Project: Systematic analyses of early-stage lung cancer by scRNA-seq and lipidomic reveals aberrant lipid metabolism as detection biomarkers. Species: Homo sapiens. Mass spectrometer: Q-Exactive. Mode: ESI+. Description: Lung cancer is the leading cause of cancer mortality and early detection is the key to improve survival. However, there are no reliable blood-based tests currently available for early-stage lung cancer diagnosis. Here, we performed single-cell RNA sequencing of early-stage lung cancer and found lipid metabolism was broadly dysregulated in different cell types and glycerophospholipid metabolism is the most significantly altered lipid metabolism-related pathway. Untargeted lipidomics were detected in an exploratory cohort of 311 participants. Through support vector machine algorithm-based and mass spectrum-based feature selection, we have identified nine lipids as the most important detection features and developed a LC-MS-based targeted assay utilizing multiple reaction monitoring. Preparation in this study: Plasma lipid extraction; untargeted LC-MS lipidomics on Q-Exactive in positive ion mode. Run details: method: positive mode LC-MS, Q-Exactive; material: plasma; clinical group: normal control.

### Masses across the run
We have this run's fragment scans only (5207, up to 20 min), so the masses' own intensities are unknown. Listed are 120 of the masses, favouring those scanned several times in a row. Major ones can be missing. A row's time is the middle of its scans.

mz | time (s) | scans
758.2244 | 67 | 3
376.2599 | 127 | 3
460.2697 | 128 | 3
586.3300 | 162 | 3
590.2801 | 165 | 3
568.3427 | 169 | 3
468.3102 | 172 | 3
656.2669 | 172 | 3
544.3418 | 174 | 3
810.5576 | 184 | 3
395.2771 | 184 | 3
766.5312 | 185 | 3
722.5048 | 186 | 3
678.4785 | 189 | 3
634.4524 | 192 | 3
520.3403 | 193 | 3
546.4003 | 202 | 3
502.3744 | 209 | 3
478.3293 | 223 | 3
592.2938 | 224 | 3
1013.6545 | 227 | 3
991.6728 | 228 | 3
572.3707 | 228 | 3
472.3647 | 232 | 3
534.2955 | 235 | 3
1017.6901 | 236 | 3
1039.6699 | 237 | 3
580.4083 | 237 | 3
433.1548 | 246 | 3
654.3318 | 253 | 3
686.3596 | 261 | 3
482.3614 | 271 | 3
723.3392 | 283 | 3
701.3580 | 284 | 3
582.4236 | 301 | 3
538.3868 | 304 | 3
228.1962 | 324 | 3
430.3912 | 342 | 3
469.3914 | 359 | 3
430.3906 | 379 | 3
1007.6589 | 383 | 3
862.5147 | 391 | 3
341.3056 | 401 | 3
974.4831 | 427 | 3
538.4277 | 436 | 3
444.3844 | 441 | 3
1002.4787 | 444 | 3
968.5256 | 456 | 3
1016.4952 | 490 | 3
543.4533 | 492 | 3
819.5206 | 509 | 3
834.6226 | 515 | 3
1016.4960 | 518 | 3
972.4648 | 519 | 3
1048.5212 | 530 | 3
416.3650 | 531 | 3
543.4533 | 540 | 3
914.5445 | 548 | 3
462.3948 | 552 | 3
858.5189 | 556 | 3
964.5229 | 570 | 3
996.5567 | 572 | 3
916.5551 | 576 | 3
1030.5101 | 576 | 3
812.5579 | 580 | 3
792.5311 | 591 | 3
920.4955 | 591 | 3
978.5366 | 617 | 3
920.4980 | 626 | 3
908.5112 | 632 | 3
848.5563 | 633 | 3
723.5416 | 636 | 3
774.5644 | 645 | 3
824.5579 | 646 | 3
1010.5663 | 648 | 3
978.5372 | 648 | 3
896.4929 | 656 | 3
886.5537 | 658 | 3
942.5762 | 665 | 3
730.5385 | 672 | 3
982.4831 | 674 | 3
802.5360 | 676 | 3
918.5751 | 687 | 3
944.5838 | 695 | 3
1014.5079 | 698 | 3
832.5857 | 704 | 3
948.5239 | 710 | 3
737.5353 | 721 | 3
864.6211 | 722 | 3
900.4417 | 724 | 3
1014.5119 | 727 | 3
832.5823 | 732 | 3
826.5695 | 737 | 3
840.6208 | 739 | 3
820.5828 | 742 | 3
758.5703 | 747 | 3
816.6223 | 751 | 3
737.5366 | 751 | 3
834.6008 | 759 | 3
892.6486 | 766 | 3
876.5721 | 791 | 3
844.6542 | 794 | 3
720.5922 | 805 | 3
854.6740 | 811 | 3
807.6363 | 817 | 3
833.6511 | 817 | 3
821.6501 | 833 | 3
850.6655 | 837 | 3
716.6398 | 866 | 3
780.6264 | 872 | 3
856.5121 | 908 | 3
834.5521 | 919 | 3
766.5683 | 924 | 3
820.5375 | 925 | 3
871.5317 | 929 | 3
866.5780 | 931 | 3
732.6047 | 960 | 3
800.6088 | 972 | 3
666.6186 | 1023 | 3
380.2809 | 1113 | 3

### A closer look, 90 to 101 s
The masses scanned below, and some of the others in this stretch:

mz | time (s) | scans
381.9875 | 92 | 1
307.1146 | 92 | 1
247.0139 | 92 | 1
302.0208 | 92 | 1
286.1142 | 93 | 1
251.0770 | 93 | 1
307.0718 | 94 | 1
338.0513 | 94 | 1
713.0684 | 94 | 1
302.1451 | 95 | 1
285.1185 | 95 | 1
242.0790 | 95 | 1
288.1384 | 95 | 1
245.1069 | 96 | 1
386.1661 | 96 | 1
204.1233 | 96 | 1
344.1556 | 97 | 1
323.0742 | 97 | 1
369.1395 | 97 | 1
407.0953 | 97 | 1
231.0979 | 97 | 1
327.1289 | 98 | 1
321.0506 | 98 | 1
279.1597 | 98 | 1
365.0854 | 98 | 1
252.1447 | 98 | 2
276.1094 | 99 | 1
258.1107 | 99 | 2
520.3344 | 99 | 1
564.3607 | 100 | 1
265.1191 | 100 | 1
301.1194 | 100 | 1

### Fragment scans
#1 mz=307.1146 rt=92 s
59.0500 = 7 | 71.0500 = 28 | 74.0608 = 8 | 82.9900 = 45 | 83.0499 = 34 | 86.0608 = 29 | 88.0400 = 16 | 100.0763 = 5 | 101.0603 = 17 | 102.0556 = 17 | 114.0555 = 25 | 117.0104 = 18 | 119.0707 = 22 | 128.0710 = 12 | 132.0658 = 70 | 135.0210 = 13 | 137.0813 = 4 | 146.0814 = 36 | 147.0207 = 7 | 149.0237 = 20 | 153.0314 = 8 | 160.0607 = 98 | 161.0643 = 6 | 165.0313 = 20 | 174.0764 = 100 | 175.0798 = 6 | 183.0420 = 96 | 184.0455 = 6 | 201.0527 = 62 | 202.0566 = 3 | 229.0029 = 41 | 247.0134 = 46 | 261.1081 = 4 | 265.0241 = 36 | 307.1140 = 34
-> Ion C11H19N2O8+, likely [M+H]+ of C11H18N2O8; structure open. Estimated probability 0.95. Class: Carboxylic acids and derivatives.
Candidates for C11H18N2O8 [M+H]+, with the chance of each:
  0.35 CC(C(=O)O)N(CCN(CC(=O)O)CC(=O)O)CC(=O)O
  0.09 CC(CN(CC(=O)O)CC(=O)O)N(CC(=O)O)CC(=O)O
  0.05 O=C(O)CN(CCCN(CC(=O)O)CC(=O)O)CC(=O)O
  0.51 other
Peak formulas, by exact mass:
  59.0500 C3H7O+
  71.0500 C4H7O+
  74.0608 C3H8NO+
  83.0499 C5H7O+
  86.0608 C4H8NO+
  88.0400 C3H6NO2+
  100.0763 C5H10NO+
  101.0603 C5H9O2+
  102.0556 C4H8NO2+
  114.0555 C5H8NO2+ (C6H11NO6 lost)
  119.0707 C5H11O3+ (C6H8N2O5 lost)
  128.0710 C6H10NO2+ (C5H9NO6 lost)
  132.0658 C5H10NO3+ (C6H9NO5 lost)
  137.0813 C5H13O4+ (C6H6N2O4 lost)
  146.0814 C6H12NO3+ (C5H7NO5 lost)
  149.0237 C8H5O3+
  153.0314 C6H5N2O3+
  160.0607 C6H10NO4+ (C5H9NO4 lost)
  165.0313 C7H5N2O3+
  174.0764 C7H12NO4+ (C4H7NO4 lost)
  201.0527 C7H9N2O5+ (C4H10O3 lost)
  307.1140 C11H19N2O8+ precursor

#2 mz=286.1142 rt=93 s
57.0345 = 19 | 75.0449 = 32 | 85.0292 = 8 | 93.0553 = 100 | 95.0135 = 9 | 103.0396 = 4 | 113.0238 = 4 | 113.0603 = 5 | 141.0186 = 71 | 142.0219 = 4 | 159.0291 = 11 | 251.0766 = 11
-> Ion C9H20NO9+, likely [M+NH4]+ of C9H16O9; structure open. Estimated probability 0.97.
Peak formulas, by exact mass:
  57.0345 C3H5O+
  75.0449 C3H7O2+
  85.0292 C4H5O2+
  93.0553 C3H9O3+ (C6H11NO6 lost)
  95.0135 C5H3O2+
  113.0603 C6H9O2+
  141.0186 C6H5O4+
  159.0291 C6H7O5+
  251.0766 C9H15O8+ (H2O + NH3 lost)

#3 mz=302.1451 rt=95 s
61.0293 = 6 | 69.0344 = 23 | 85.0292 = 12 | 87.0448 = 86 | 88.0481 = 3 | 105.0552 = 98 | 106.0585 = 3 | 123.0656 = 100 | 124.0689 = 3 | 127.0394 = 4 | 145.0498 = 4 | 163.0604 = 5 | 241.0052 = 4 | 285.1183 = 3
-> Ion C10H24NO9+, likely [M+NH4]+ of C10H20O9; structure open. Estimated probability 0.99.
Candidates for C10H20O9 [M+NH4]+, with the chance of each:
  0.10 OCC(O)C(CO)OC1OC(CO)C(O)C(O)C1O
  0.09 1-o-beta-d-mannopyranosyl-d-erythritol, OCC(O)C(O)COC1OC(CO)C(O)C(O)C1O
  0.06 OCC(O)C(O)COC1(CO)OC(CO)C(O)C1O
  0.75 other
Peak formulas, by exact mass:
  61.0293 C2H5O2+
  69.0344 C4H5O+
  85.0292 C4H5O2+
  87.0448 C4H7O2+
  105.0552 C4H9O3+ (C6H15NO6 lost)
  123.0656 C4H11O4+ (C6H13NO5 lost)
  127.0394 C6H7O3+
  163.0604 C6H11O5+

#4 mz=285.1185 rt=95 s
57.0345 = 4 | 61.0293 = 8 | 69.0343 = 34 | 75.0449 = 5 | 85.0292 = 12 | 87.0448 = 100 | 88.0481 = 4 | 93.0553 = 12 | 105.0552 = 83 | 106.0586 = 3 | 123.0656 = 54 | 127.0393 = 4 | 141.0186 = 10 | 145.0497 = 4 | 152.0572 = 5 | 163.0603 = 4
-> Appears at about the same time as scan 3, and together they fit one molecule, C10H20O9, as [M+NH4]+ there and [M+H]+ here. So this ion is probably C10H21O9+.
Candidates for C10H20O9 [M+H]+, with the chance of each:
  0.18 1-o-beta-d-mannopyranosyl-d-erythritol, OCC(O)C(O)COC1OC(CO)C(O)C(O)C1O
  0.07 OCC(O)C(CO)OC1OC(CO)C(O)C(O)C1O
  0.05 OCC1OC(OCC(O)(CO)CO)C(O)C(O)C1O
  0.70 other
Peak formulas, by exact mass:
  61.0293 C2H5O2+
  69.0343 C4H5O+
  75.0449 C3H7O2+
  85.0292 C4H5O2+
  87.0448 C4H7O2+ (C6H14O7 lost)
  93.0553 C3H9O3+ (C7H12O6 lost)
  105.0552 C4H9O3+ (C6H12O6 lost)
  123.0656 C4H11O4+ (C6H10O5 lost)
  127.0393 C6H7O3+
  141.0186 C6H5O4+

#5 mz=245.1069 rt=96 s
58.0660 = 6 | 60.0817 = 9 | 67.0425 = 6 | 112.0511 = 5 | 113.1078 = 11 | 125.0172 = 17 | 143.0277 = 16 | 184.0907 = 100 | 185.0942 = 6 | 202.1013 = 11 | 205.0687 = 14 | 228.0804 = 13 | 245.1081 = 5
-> Tentative composition C9H17N4O2S+. Estimated probability 0.76.
Peak formulas, by exact mass:
  58.0660 C3H8N+ (C6H9N3O2S lost)
  60.0817 C3H10N+ (C6H7N3O2S lost)
  112.0511 C4H6N3O+ (C5H11NOS lost)
  113.1078 C6H13N2+ (C3H4N2O2S lost)
  125.0172 C5H5N2S+ (C4H12N2O2 lost)
  143.0277 C5H7N2OS+ (C4H10N2O lost)
  184.0907 C8H14N3S+ (CH3NO2 lost)
  202.1013 C8H16N3OS+ (HNCO lost)
  228.0804 C9H14N3O2S+ (NH3 lost)
  245.1081 C9H17N4O2S+ precursor

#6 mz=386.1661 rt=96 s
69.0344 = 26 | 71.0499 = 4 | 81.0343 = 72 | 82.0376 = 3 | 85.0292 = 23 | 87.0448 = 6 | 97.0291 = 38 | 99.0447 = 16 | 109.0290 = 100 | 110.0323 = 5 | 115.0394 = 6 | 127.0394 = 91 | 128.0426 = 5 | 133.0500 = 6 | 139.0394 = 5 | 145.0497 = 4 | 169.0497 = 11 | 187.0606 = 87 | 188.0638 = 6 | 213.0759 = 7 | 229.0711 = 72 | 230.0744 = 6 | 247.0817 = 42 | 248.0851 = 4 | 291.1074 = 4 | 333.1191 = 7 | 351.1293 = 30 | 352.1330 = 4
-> Ion C14H28NO11+, likely [M+NH4]+ of C14H24O11; structure open. Estimated probability 0.99.
Candidates for C14H24O11 [M+NH4]+, with the chance of each:
  0.14 CC(=O)OCC1OC(OCC(O)C(O)CO)C(O)C(O)C1OC(C)=O
  0.86 other
Peak formulas, by exact mass:
  69.0344 C4H5O+
  81.0343 C5H5O+
  85.0292 C4H5O2+
  87.0448 C4H7O2+
  97.0291 C5H5O2+
  99.0447 C5H7O2+
  109.0290 C6H5O2+
  115.0394 C5H7O3+
  127.0394 C6H7O3+
  133.0500 C5H9O4+
  139.0394 C7H7O3+
  145.0497 C6H9O4+
  169.0497 C8H9O4+
  187.0606 C8H11O5+
  291.1074 C12H19O8+
  333.1191 C14H21O9+ (2 H2O + NH3 lost)
  351.1293 C14H23O10+ (H2O + NH3 lost)

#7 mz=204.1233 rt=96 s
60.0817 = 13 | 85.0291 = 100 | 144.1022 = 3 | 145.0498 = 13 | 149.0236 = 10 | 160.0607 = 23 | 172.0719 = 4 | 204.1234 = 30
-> C9H18NO4, [M]+: Acetylcarnitine or an isomer (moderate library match). CC(=O)OC(CC(=O)O)C[N+](C)(C)C. Compound class: Lipids and lipid-like molecules > Fatty Acyls.
Peak formulas, by exact mass:
  60.0817 C3H10N+ (C6H8O4 lost)
  85.0291 C4H5O2+ (C5H13NO2 lost)
  144.1022 C7H14NO2+ (C2H4O2 lost)
  145.0498 C6H9O4+ (C3H9N lost)
  204.1234 C9H18NO4+ precursor

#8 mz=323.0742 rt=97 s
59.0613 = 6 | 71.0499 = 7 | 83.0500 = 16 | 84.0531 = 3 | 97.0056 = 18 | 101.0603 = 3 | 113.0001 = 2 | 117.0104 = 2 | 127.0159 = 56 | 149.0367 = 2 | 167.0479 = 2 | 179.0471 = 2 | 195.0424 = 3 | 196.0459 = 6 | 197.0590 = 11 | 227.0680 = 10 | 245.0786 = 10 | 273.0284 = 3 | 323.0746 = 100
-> Comes out with scan 3, and the two masses fit one molecule, C10H20O9, as [M+NH4]+ there and [M+K]+ here. That would make the ion C10H20KO9+.
Peak formulas, by exact mass:
  71.0499 C4H7O+
  83.0500 C5H7O+
  97.0056 C3H6KO+
  101.0603 C5H9O2+
  127.0159 C4H8KO2+ (C6H12O7 lost)
  149.0367 C7H10KO+
  195.0424 C8H12KO3+
  197.0590 C8H14KO3+ (C2H6O6 lost)
  227.0680 C9H16KO4+ (CH4O5 lost)
  245.0786 C9H18KO5+ (CH2O4 lost)
  323.0746 C10H20KO9+ precursor

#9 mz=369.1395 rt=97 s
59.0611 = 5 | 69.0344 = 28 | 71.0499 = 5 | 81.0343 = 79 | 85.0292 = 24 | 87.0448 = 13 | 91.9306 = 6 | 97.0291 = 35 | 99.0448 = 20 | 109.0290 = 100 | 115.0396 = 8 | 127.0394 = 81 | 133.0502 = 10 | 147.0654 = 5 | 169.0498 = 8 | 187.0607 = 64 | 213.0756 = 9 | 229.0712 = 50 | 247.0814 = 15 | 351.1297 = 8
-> Appears at about the same time as scan 6, and the two masses fit one molecule, C14H24O11, as [M+NH4]+ there and [M+H]+ here. The ion is then C14H25O11+.
Peak formulas, by exact mass:
  69.0344 C4H5O+
  71.0499 C4H7O+
  81.0343 C5H5O+
  85.0292 C4H5O2+
  87.0448 C4H7O2+
  97.0291 C5H5O2+
  99.0448 C5H7O2+
  109.0290 C6H5O2+
  115.0396 C5H7O3+
  127.0394 C6H7O3+
  133.0502 C5H9O4+
  147.0654 C6H11O4+
  169.0498 C8H9O4+
  187.0607 C8H11O5+ (C6H14O6 lost)
  247.0814 C10H15O7+ (C4H10O4 lost)
  351.1297 C14H23O10+ (H2O lost)

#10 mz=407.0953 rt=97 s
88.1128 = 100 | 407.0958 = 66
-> Elutes with scan 6, and the two masses fit one molecule, C14H24O11, as [M+NH4]+ there and [M+K]+ here. So this ion is probably C14H24KO11+.

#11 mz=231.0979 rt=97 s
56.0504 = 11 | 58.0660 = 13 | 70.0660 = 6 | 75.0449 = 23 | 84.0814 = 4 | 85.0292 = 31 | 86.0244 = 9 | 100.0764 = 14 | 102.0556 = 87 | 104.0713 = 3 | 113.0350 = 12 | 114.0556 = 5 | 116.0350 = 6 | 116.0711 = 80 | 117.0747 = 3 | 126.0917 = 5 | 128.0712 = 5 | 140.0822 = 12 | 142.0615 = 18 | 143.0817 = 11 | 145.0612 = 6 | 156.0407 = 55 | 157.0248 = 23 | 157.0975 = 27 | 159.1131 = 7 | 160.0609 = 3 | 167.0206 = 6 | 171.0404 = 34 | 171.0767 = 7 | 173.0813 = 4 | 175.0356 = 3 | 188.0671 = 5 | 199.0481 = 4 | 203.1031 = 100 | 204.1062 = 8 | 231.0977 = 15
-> Ion C9H15N2O5+, likely [M+H]+ of C9H14N2O5; structure open. Estimated probability 0.92. Class: Carboxylic acids and derivatives.
Peak formulas, by exact mass:
  56.0504 C3H6N+ (C6H9NO5 lost)
  58.0660 C3H8N+ (C6H7NO5 lost)
  70.0660 C4H8N+ (C5H7NO5 lost)
  75.0449 C3H7O2+ (C6H8N2O3 lost)
  85.0292 C4H5O2+ (C5H10N2O3 lost)
  86.0244 C3H4NO2+ (C6H11NO3 lost)
  100.0764 C5H10NO+ (C4H5NO4 lost)
  102.0556 C4H8NO2+ (C5H7NO3 lost)
  113.0350 C4H5N2O2+ (C5H10O3 lost)
  114.0556 C5H8NO2+ (C4H7NO3 lost)
  116.0350 C4H6NO3+ (C5H9NO2 lost)
  116.0711 C5H10NO2+ (C4H5NO3 lost)
  126.0917 C7H12NO+ (C2H3NO4 lost)
  128.0712 C6H10NO2+ (C3H5NO3 lost)
  143.0817 C6H11N2O2+ (C3H4O3 lost)
  145.0612 C5H9N2O3+ (C4H6O2 lost)
  157.0248 C5H5N2O4+ (C4H10O lost)
  157.0975 C7H13N2O2+ (C2H2O3 lost)
  159.1131 C7H15N2O2+ (C2O3 lost)
  171.0404 C6H7N2O4+ (C3H8O lost)
  171.0767 C7H11N2O3+ (C2H4O2 lost)
  173.0813 C8H13O4+ (CH2N2O lost)
  203.1031 C8H15N2O4+ (CO lost)
  231.0977 C9H15N2O5+ precursor

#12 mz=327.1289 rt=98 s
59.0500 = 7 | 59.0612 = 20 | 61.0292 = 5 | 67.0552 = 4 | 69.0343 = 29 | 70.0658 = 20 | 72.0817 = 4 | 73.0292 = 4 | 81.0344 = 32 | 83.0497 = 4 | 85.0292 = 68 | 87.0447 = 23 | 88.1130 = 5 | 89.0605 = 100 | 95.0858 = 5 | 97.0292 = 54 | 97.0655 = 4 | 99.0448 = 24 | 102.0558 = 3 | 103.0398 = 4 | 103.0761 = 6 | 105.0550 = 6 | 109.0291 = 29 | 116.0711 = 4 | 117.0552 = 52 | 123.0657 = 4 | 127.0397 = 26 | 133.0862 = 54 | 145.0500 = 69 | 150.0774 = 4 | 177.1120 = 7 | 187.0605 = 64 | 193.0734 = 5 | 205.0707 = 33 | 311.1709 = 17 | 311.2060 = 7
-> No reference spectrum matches. No confident formula. Small ions: 117.0552 C5H9O3+, 105.0550 C4H9O3+, 95.0858 C7H11+, 89.0605 C4H9O2+, 87.0447 C4H7O2+, 85.0292 C4H5O2+, 70.0658 C4H8N+, 61.0292 C2H5O2+, 59.0612 C2H7N2+, 59.0500 C3H7O+. Often a marker: 89.0605 (polyethylene glycol unit), 70.0658 (proline immonium); isomers are possible.

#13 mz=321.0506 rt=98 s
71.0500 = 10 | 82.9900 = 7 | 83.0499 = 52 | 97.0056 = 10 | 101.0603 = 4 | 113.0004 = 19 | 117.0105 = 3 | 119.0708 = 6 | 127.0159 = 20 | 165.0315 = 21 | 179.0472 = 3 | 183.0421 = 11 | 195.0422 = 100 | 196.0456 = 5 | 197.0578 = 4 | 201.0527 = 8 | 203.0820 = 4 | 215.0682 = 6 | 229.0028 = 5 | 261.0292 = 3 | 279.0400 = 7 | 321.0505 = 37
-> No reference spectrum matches. Ranked ion formulas (unconfirmed): C8H19O9P2+ 0.41. Small ions: 119.0708 C5H11O3+.

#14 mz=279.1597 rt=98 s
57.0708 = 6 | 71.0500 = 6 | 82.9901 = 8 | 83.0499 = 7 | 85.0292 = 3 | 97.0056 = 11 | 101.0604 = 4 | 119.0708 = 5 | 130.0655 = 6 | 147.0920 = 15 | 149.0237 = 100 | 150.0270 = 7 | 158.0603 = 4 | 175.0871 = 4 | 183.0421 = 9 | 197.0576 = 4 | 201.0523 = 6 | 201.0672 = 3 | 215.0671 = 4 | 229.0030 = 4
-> Ion C16H23O4+, likely [M+H]+ of C16H22O4; structure open. Estimated probability 0.90. Class: Benzene and substituted derivatives.
Candidates for C16H22O4 [M+H]+, with the chance of each:
  0.07 Octyl hydrogen phthalate, CCCCCCCCOC(=O)c1ccccc1C(=O)O
  0.04 Diisobutyl phthalate, CC(C)COC(=O)c1ccccc1C(=O)OCC(C)C
  0.04 Dibutyl phthalate, CCCCOC(=O)c1ccccc1C(=O)OCCCC
  0.85 other
Peak formulas, by exact mass:
  57.0708 C4H9+
  71.0500 C4H7O+
  83.0499 C5H7O+ (C11H16O3 lost)
  119.0708 C5H11O3+ (C11H12O lost)
  149.0237 C8H5O3+ (C8H18O lost)

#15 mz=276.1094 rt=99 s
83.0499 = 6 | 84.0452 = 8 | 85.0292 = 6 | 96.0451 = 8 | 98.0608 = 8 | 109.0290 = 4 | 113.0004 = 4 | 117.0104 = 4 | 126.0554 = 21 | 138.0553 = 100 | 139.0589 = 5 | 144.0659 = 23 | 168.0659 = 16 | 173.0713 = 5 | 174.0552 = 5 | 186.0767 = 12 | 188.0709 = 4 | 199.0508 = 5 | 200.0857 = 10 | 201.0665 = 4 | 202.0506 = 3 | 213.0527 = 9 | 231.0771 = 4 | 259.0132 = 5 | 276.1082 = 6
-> [M+H-H2O]+ of C11H19NO8, probably N-Acetylmuramic Acid, CC(=O)NC1C(O)OC(CO)C(O)C1OC(C)C(=O)O. Estimated probability 0.74. Class: Organooxygen compounds.
Candidates, with the chance of each:
  0.74 N-Acetylmuramic Acid, CC(=O)NC1C(O)OC(CO)C(O)C1OC(C)C(=O)O as [M+H-H2O]+
  0.13 CC(O)=NC1C2OCC(O2)C(O)C1OC(C)C(=O)O as [M+H]+
  0.13 other
Peak formulas, by exact mass:
  83.0499 C5H7O+ (C6H11NO6 lost)
  84.0452 C4H6NO+ (C7H12O6 lost)
  85.0292 C4H5O2+ (C7H13NO5 lost)
  96.0451 C5H6NO+ (C6H12O6 lost)
  98.0608 C5H8NO+ (C6H10O6 lost)
  109.0290 C6H5O2+ (C5H13NO5 lost)
  126.0554 C6H8NO2+ (C5H10O5 lost)
  138.0553 C7H8NO2+ (C4H10O5 lost)
  144.0659 C6H10NO3+ (C5H8O4 lost)
  168.0659 C8H10NO3+ (C3H8O4 lost)
  174.0552 C10H8NO2+
  186.0767 C8H12NO4+ (C3H6O3 lost)
  276.1082 C11H18NO7+ precursor

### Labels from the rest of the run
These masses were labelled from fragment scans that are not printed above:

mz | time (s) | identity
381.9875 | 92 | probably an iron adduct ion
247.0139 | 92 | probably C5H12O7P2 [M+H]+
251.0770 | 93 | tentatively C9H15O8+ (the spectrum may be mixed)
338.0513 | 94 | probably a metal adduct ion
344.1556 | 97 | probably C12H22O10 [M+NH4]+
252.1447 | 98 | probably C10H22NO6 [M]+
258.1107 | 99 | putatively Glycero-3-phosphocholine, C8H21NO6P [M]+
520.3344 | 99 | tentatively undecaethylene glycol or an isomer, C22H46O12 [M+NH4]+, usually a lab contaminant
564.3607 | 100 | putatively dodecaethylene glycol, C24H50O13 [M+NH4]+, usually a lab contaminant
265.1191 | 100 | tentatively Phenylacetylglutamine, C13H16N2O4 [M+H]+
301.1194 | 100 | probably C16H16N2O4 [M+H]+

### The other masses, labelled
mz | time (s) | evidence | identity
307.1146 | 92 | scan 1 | probably C11H18N2O8 [M+H]+
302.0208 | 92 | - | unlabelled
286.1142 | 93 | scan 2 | probably C9H16O9 [M+NH4]+
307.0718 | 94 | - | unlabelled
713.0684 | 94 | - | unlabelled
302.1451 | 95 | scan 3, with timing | probably [M+NH4]+ of the molecule that gives 285.1185 (C10H20O9)
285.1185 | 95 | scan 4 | probably C10H20O9 [M+H]+
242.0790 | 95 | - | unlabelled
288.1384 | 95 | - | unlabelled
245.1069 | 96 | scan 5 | tentatively C9H17N4O2S+
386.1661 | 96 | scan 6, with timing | probably [M+NH4]+ of the molecule that gives 369.1395 (C14H24O11)
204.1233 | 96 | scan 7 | tentatively Acetylcarnitine or an isomer, C9H18NO4 [M]+
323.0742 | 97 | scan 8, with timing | probably [M+K]+ of the molecule that gives 285.1185 (C10H20O9)
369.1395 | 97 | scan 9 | probably C14H24O11 [M+H]+
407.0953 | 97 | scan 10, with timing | probably [M+K]+ of the molecule that gives 369.1395 (C14H24O11)
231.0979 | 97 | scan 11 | probably C9H14N2O5 [M+H]+
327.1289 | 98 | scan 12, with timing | probably [M+H]+ of the molecule that gives 344.1556 (C12H22O10)
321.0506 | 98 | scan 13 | unlabelled
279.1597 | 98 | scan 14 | probably C16H22O4 [M+H]+
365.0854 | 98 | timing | probably [M+K]+ of the molecule that gives 344.1556 (C12H22O10)
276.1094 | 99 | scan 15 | likely N-Acetylmuramic Acid, C11H19NO8 [M+H-H2O]+

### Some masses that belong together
- At 95 s, 3 masses probably come from one molecule, C10H20O9: 285.1185 [M+H]+, 302.1451 [M+NH4]+ and 323.0742 [M+K]+.
- At 97 s, 3 masses probably come from one molecule, C12H22O10: 344.1556 [M+NH4]+, 327.1289 [M+H]+ and 365.0854 [M+K]+.
- At 97 s, 3 masses probably come from one molecule, C14H24O11: 369.1395 [M+H]+, 386.1661 [M+NH4]+ and 407.0953 [M+K]+.